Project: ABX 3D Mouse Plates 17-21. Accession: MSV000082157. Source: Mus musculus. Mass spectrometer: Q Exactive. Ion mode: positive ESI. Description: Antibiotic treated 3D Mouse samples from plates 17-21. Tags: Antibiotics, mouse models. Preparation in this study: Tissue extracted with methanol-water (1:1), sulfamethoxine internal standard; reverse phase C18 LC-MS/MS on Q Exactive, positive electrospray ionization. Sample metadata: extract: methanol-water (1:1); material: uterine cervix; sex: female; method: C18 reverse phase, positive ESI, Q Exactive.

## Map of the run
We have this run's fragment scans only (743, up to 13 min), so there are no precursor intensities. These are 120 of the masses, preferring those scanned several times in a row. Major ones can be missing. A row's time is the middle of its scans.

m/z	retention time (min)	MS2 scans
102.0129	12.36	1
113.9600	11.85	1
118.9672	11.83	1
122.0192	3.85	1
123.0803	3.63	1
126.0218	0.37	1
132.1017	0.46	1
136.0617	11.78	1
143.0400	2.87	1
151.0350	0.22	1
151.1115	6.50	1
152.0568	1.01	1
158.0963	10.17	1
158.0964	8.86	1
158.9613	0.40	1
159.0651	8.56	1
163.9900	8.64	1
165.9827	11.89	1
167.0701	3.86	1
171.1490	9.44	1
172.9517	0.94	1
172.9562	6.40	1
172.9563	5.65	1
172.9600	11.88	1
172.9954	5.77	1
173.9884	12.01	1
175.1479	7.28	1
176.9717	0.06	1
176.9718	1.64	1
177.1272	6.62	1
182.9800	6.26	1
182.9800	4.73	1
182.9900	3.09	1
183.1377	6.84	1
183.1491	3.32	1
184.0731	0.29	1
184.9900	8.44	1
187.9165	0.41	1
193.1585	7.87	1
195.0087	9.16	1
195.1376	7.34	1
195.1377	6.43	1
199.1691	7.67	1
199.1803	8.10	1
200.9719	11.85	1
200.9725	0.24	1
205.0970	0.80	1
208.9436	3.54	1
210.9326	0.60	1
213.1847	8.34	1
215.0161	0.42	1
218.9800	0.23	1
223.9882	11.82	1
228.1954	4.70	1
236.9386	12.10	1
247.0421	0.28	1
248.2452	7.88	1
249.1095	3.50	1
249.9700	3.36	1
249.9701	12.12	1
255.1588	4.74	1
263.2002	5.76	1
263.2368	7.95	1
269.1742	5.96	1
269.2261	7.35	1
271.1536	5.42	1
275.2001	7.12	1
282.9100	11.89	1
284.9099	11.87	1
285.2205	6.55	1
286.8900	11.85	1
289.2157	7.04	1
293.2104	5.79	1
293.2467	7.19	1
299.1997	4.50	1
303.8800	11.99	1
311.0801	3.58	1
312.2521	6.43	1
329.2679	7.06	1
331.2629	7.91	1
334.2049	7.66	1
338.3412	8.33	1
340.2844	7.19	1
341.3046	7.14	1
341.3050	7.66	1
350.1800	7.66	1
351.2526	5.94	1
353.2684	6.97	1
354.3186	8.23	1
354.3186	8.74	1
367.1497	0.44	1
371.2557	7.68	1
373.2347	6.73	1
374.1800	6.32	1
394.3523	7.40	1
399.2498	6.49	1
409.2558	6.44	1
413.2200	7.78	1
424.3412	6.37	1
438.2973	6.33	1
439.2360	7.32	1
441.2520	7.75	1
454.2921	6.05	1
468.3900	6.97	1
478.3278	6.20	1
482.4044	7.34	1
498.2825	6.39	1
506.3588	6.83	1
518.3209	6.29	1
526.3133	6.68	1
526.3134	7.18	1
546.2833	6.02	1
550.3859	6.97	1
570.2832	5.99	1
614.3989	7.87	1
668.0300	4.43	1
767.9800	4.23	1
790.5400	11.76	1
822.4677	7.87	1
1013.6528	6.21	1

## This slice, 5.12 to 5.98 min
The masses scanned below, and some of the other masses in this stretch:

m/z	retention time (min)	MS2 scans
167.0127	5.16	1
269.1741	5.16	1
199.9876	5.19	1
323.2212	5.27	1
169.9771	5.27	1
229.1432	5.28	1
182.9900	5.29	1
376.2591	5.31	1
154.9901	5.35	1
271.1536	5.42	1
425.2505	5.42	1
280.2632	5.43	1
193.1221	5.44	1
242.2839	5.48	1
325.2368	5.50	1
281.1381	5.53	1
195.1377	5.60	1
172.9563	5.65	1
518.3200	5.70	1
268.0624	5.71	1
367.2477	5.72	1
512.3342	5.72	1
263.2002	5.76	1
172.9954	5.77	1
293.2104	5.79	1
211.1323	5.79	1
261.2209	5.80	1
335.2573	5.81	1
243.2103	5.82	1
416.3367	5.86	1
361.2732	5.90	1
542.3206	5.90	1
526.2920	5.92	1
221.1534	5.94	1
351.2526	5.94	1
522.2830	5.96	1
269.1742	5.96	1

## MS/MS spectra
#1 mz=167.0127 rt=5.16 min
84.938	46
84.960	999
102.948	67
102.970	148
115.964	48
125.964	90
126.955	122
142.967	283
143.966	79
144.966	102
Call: Reads as inorganic or metal-containing ion. (p = 0.80)

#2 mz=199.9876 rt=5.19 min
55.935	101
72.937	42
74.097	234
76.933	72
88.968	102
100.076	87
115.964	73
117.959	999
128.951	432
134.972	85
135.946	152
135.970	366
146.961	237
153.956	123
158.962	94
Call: Reads as inorganic or metal-containing ion. (p = 0.80)

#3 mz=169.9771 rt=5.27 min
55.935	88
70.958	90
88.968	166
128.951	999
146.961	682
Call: Reads as inorganic or metal-containing ion. (p = 0.80)

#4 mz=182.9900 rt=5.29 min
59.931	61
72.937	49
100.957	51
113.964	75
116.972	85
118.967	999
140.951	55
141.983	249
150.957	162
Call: Reads as inorganic or metal-containing ion. (p = 0.80)

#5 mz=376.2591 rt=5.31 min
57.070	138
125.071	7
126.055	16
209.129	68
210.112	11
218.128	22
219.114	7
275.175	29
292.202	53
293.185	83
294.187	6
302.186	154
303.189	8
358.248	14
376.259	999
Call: Likely CC(C)(C)C(=O)Nc1cc(NC(=O)C(C)(C)C)cc(NC(=O)C(C)(C)C)c1 (C21H33N3O3, [M+H]+). (p = 0.75). Likely class: Benzene and substituted derivatives.
Peak formulas, by exact mass:
57.070: C4H9+ (*C(C)(C)C)
125.071: C6H9N2O+
126.055: C6H8NO2+
209.129: C11H17N2O2+ (loss of C10H17NO)
210.112: C11H16NO3+ (loss of C10H18N2)
218.128: C12H16N3O+ (loss of C9H18O2)
275.175: C16H23N2O2+ (*c1cc(NC(=O)C(C)(C)C)cc(NC(=O)C(C)(C)C)c1)
292.202: C16H26N3O2+ (*Nc1cc(NC(=O)C(C)(C)C)cc(NC(=O)C(C)(C)C)c1)
302.186: C17H24N3O2+ (loss of C4H10O)
358.248: C21H32N3O2+ (loss of H2O)
376.259: precursor
Possible structures for C21H33N3O3 [M+H]+ (probability):
CC(C)(C)C(=O)Nc1cc(NC(=O)C(C)(C)C)cc(NC(=O)C(C)(C)C)c1 0.75
other 0.25

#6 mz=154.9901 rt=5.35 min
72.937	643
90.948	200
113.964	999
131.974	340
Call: Reads as inorganic or metal-containing ion. (p = 0.80)

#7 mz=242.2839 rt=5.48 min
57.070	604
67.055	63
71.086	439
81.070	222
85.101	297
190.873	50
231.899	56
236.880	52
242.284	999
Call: Composition C16H36N+; not identified further. (p = 1.00). Likely class: Organonitrogen compounds.
Peak formulas, by exact mass:
57.070: C4H9+ (loss of C12H27N)
71.086: C5H11+ (loss of C11H25N)
85.101: C6H13+ (loss of C10H23N)
242.284: precursor

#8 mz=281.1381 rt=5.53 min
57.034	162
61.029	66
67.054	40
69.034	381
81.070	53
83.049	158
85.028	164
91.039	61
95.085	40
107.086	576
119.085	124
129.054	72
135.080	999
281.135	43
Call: Composition C15H21O5+; not identified further. (p = 1.00).
Peak formulas, by exact mass:
57.034: C3H5O+
61.029: C2H5O2+
67.054: C5H7+
69.034: C4H5O+
81.070: C6H9+
83.049: C5H7O+ (loss of C10H14O4)
85.028: C4H5O2+ (loss of C11H16O3)
91.039: C3H7O3+ (loss of C12H14O2)
95.085: C7H11+ (loss of C8H10O5)
107.086: C8H11+ (loss of C7H10O5)
119.085: C9H11+ (loss of C6H10O5)
129.054: C6H9O3+ (loss of C9H12O2)
135.080: C9H11O+ (loss of C6H10O4)
281.135: precursor
Possible structures for C15H22O6 [M+H-H2O]+ (probability):
Cc1ccc(C2OC(CO)C(O)C(C(O)CO)O2)cc1C 0.27
Cc1ccc(C2OCC(O)C(C(O)C(O)CO)O2)cc1C 0.09
Cc1ccc(C2OCC(O)C(C(O)C(O)CO)O2)c(C)c1 0.07
other 0.57

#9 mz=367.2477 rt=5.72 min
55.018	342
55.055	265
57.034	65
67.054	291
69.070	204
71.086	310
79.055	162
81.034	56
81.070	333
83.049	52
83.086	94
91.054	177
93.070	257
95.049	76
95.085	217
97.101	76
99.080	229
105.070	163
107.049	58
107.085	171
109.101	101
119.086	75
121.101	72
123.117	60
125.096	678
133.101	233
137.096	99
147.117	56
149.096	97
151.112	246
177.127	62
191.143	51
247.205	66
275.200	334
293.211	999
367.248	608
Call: Composition C21H35O5+; not identified further. (p = 1.00).
Peak formulas, by exact mass:
55.018: C3H3O+
55.055: C4H7+
57.034: C3H5O+
67.054: C5H7+
69.070: C5H9+
71.086: C5H11+
79.055: C6H7+
81.034: C5H5O+
81.070: C6H9+
83.049: C5H7O+
83.086: C6H11+
91.054: C7H7+
93.070: C7H9+
95.049: C6H7O+
95.085: C7H11+
97.101: C7H13+
99.080: C6H11O+
105.070: C8H9+
107.049: C7H7O+
107.085: C8H11+
109.101: C8H13+
119.086: C9H11+
121.101: C9H13+
123.117: C9H15+
125.096: C8H13O+
133.101: C10H13+
137.096: C9H13O+
147.117: C11H15+
149.096: C10H13O+
151.112: C10H15O+
177.127: C12H17O+ (loss of C9H18O4)
191.143: C13H19O+ (loss of C8H16O4)
247.205: C17H27O+ (loss of C4H8O4)
275.200: C18H27O2+ (loss of C3H8O3)
293.211: C18H29O3+ (loss of C3H6O2)
367.248: precursor

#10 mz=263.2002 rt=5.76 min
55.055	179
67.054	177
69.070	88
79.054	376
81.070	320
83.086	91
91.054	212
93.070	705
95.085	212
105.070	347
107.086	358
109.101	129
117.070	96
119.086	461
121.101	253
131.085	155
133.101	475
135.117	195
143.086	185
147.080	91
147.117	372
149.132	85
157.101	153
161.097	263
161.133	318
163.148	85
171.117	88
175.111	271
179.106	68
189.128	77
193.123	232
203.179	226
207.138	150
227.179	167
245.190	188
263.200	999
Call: Composition C17H27O2+; not identified further. (p = 1.00).
Peak formulas, by exact mass:
55.055: C4H7+
67.054: C5H7+ (loss of C12H20O2)
69.070: C5H9+ (loss of C12H18O2)
79.054: C6H7+ (loss of C11H20O2)
81.070: C6H9+ (loss of C11H18O2)
83.086: C6H11+ (loss of C11H16O2)
91.054: C7H7+ (loss of C10H20O2)
93.070: C7H9+ (loss of C10H18O2)
95.085: C7H11+ (loss of C10H16O2)
105.070: C8H9+ (loss of C9H18O2)
107.086: C8H11+ (loss of C9H16O2)
109.101: C8H13+ (loss of C9H14O2)
117.070: C9H9+ (loss of C8H18O2)
119.086: C9H11+ (loss of C8H16O2)
121.101: C9H13+ (loss of C8H14O2)
131.085: C10H11+ (loss of C7H16O2)
133.101: C10H13+ (loss of C7H14O2)
135.117: C10H15+ (loss of C7H12O2)
143.086: C11H11+
147.080: C10H11O+ (loss of C7H16O)
147.117: C11H15+ (loss of C6H12O2)
149.132: C11H17+ (loss of C6H10O2)
161.097: C11H13O+ (loss of C6H14O)
161.133: C12H17+ (loss of C5H10O2)
163.148: C12H19+ (loss of C5H8O2)
175.111: C12H15O+ (loss of C5H12O)
179.106: C11H15O2+ (loss of C6H12)
189.128: C13H17O+ (loss of C4H10O)
193.123: C12H17O2+ (loss of C5H10)
203.179: C15H23+ (loss of C2H4O2)
207.138: C13H19O2+ (loss of C4H8)
227.179: C17H23+ (loss of 2 H2O)
245.190: C17H25O+ (loss of H2O)
263.200: precursor

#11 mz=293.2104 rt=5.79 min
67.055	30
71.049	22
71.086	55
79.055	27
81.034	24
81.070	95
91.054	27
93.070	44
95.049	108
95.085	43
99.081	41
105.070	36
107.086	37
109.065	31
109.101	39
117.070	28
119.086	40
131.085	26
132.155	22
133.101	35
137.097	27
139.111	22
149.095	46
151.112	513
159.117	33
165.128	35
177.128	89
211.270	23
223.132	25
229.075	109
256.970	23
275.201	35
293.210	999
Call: Composition C18H29O3+; not identified further. (p = 1.00).
Peak formulas, by exact mass:
67.055: C5H7+
71.049: C4H7O+
71.086: C5H11+
79.055: C6H7+
81.034: C5H5O+
81.070: C6H9+
91.054: C7H7+
93.070: C7H9+
95.049: C6H7O+ (loss of C12H22O2)
95.085: C7H11+ (loss of C11H18O3)
99.081: C6H11O+ (loss of C12H18O2)
105.070: C8H9+ (loss of C10H20O3)
107.086: C8H11+ (loss of C10H18O3)
109.065: C7H9O+ (loss of C11H20O2)
109.101: C8H13+ (loss of C10H16O3)
117.070: C9H9+ (loss of C9H20O3)
119.086: C9H11+ (loss of C9H18O3)
131.085: C10H11+ (loss of C8H18O3)
133.101: C10H13+ (loss of C8H16O3)
137.097: C9H13O+ (loss of C9H16O2)
139.111: C9H15O+ (loss of C9H14O2)
149.095: C10H13O+ (loss of C8H16O2)
151.112: C10H15O+ (loss of C8H14O2)
159.117: C12H15+ (loss of C6H14O3)
165.128: C11H17O+ (loss of C7H12O2)
177.128: C12H17O+ (loss of C6H12O2)
223.132: C13H19O3+ (loss of C5H10)
275.201: C18H27O2+ (loss of H2O)
293.210: precursor

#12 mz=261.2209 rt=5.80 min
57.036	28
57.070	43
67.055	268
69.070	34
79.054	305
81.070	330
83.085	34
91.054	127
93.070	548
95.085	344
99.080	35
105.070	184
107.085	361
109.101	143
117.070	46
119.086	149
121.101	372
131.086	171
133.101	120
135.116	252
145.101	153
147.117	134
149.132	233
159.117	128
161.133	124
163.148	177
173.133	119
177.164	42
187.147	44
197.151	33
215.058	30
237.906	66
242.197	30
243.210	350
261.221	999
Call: Composition C18H29O+; not identified further. (p = 1.00).
Peak formulas, by exact mass:
57.070: C4H9+
67.055: C5H7+ (loss of C13H22O)
69.070: C5H9+ (loss of C13H20O)
79.054: C6H7+ (loss of C12H22O)
81.070: C6H9+ (loss of C12H20O)
83.085: C6H11+ (loss of C12H18O)
91.054: C7H7+ (loss of C11H22O)
93.070: C7H9+ (loss of C11H20O)
95.085: C7H11+ (loss of C11H18O)
99.080: C6H11O+ (loss of C12H18)
105.070: C8H9+ (loss of C10H20O)
107.085: C8H11+ (loss of C10H18O)
109.101: C8H13+ (loss of C10H16O)
117.070: C9H9+ (loss of C9H20O)
119.086: C9H11+ (loss of C9H18O)
121.101: C9H13+ (loss of C9H16O)
131.086: C10H11+ (loss of C8H18O)
133.101: C10H13+ (loss of C8H16O)
135.116: C10H15+ (loss of C8H14O)
145.101: C11H13+ (loss of C7H16O)
147.117: C11H15+ (loss of C7H14O)
149.132: C11H17+ (loss of C7H12O)
159.117: C12H15+ (loss of C6H14O)
161.133: C12H17+ (loss of C6H12O)
163.148: C12H19+ (loss of C6H10O)
173.133: C13H17+ (loss of C5H12O)
177.164: C13H21+ (loss of C5H8O)
187.147: C14H19+ (loss of C4H10O)
243.210: C18H27+ (loss of H2O)
261.221: precursor

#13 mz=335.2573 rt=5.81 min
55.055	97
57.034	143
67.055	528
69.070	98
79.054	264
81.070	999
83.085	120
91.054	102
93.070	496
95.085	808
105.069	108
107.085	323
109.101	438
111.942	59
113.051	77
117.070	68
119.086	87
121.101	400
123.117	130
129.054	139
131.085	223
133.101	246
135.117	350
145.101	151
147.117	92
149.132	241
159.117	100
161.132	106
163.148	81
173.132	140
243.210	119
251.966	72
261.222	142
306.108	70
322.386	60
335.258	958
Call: Composition C21H35O3+; not identified further. (p = 1.00).
Peak formulas, by exact mass:
55.055: C4H7+
57.034: C3H5O+
67.055: C5H7+
69.070: C5H9+
79.054: C6H7+
81.070: C6H9+
83.085: C6H11+
91.054: C7H7+
93.070: C7H9+
95.085: C7H11+
105.069: C8H9+
107.085: C8H11+
109.101: C8H13+
117.070: C9H9+
119.086: C9H11+
121.101: C9H13+
123.117: C9H15+
129.054: C6H9O3+
131.085: C10H11+
133.101: C10H13+
135.117: C10H15+
145.101: C11H13+ (loss of C10H22O3)
147.117: C11H15+ (loss of C10H20O3)
149.132: C11H17+ (loss of C10H18O3)
159.117: C12H15+ (loss of C9H20O3)
161.132: C12H17+ (loss of C9H18O3)
163.148: C12H19+ (loss of C9H16O3)
173.132: C13H17+ (loss of C8H18O3)
243.210: C18H27+ (loss of C3H8O3)
261.222: C18H29O+ (loss of C3H6O2)
335.258: precursor

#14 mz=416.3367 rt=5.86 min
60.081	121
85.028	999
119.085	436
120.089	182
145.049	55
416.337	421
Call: Lipid: CAR 16:0;O (C23H45NO5, [M+H]+). The places of the oxygens and of any double bond are not determined.
Peak formulas, by exact mass:
60.081: C3H10N+
85.028: C4H5O2+
119.085: C9H11+
145.049: C6H9O4+
416.337: precursor

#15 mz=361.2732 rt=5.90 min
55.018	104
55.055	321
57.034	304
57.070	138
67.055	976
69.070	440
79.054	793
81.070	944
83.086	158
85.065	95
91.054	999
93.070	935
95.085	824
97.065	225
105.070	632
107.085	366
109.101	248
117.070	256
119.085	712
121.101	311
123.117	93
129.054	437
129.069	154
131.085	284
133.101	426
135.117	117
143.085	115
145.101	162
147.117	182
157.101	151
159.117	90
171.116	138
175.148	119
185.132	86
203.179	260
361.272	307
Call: Composition C23H37O3+; not identified further. (p = 1.00).
Peak formulas, by exact mass:
55.018: C3H3O+
55.055: C4H7+
57.034: C3H5O+
57.070: C4H9+
67.055: C5H7+
69.070: C5H9+
79.054: C6H7+
81.070: C6H9+
83.086: C6H11+
85.065: C5H9O+
91.054: C7H7+
93.070: C7H9+
95.085: C7H11+
97.065: C6H9O+
105.070: C8H9+
107.085: C8H11+
109.101: C8H13+
117.070: C9H9+
119.085: C9H11+
121.101: C9H13+
123.117: C9H15+
129.054: C6H9O3+
129.069: C10H9+
131.085: C10H11+
133.101: C10H13+
135.117: C10H15+
143.085: C11H11+
145.101: C11H13+
147.117: C11H15+
157.101: C12H13+
159.117: C12H15+
171.116: C13H15+ (loss of C10H22O3)
175.148: C13H19+ (loss of C10H18O3)
185.132: C14H17+ (loss of C9H20O3)
203.179: C15H23+ (loss of C8H14O3)
361.272: precursor

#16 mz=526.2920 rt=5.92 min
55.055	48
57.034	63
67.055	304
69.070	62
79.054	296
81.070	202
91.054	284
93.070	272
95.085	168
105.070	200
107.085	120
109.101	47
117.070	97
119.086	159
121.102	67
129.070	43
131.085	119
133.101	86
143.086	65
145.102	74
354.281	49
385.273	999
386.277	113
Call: lysophosphatidylethanolamine; LPE 22:6; C27H44NO7P; [M+H]+.
Peak formulas, by exact mass:
55.055: C4H7+
57.034: C3H5O+
67.055: C5H7+
69.070: C5H9+
79.054: C6H7+
81.070: C6H9+
91.054: C7H7+
93.070: C7H9+
95.085: C7H11+
105.070: C8H9+
107.085: C8H11+
109.101: C8H13+
117.070: C9H9+
119.086: C9H11+
121.102: C9H13+
129.070: C10H9+
131.085: C10H11+
133.101: C10H13+
143.086: C11H11+
145.102: C11H13+
385.273: C25H37O3+ (loss of C2H8NO4P)

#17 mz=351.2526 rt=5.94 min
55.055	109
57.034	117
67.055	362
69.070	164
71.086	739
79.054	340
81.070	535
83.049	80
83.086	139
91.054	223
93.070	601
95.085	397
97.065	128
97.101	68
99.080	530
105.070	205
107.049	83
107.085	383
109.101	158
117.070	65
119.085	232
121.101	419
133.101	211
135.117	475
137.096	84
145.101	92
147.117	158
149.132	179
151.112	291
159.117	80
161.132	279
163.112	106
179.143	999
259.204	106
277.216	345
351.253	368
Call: Composition C21H35O4+; not identified further. (p = 1.00).
Peak formulas, by exact mass:
55.055: C4H7+
57.034: C3H5O+
67.055: C5H7+
69.070: C5H9+
71.086: C5H11+
79.054: C6H7+
81.070: C6H9+
83.049: C5H7O+
83.086: C6H11+
91.054: C7H7+
93.070: C7H9+
95.085: C7H11+
97.065: C6H9O+
97.101: C7H13+
99.080: C6H11O+
105.070: C8H9+
107.049: C7H7O+
107.085: C8H11+
109.101: C8H13+
117.070: C9H9+
119.085: C9H11+
121.101: C9H13+
133.101: C10H13+
135.117: C10H15+
137.096: C9H13O+
145.101: C11H13+
147.117: C11H15+
149.132: C11H17+
151.112: C10H15O+
159.117: C12H15+ (loss of C9H20O4)
161.132: C12H17+ (loss of C9H18O4)
163.112: C11H15O+ (loss of C10H20O3)
179.143: C12H19O+ (loss of C9H16O3)
277.216: C18H29O2+ (loss of C3H6O2)
351.253: precursor

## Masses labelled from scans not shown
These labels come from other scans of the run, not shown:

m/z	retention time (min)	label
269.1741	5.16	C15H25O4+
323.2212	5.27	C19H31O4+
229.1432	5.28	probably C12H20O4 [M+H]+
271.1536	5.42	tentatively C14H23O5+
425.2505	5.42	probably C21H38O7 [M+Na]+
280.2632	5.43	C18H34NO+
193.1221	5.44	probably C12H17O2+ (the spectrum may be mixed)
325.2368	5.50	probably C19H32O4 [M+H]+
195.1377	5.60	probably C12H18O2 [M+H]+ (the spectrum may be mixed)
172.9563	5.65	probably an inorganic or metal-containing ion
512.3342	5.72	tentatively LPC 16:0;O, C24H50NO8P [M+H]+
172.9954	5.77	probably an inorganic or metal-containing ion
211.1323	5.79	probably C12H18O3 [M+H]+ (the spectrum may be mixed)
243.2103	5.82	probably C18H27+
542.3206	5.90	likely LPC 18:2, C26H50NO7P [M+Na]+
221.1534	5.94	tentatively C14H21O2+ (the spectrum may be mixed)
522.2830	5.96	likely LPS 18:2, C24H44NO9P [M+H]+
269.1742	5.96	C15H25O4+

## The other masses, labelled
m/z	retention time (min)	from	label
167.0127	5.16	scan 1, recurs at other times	probably an inorganic or metal-containing ion (perhaps background, or a peak's tail)
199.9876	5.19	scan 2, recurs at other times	probably an inorganic or metal-containing ion (perhaps background, or a peak's tail)
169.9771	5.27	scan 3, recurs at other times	probably an inorganic or metal-containing ion (perhaps background, or a peak's tail)
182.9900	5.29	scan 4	probably an inorganic or metal-containing ion
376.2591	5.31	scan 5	likely CC(C)(C)C(=O)Nc1cc(NC(=O)C(C)(C)C)cc(NC(=O)C(C)(C)C)c1, C21H33N3O3 [M+H]+, usually a lab contaminant
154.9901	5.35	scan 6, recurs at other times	probably an inorganic or metal-containing ion (perhaps background, or a peak's tail)
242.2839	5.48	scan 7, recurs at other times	C16H36N+ (perhaps background, or a peak's tail)
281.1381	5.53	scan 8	C15H21O5+
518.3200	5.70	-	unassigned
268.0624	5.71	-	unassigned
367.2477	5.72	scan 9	C21H35O5+
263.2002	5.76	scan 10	C17H27O2+
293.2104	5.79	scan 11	C18H29O3+
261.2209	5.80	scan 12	C18H29O+
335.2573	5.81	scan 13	C21H35O3+
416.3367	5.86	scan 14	CAR 16:0;O, C23H45NO5 [M+H]+
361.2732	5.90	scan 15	C23H37O3+
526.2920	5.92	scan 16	LPE 22:6, C27H44NO7P [M+H]+
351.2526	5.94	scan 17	C21H35O4+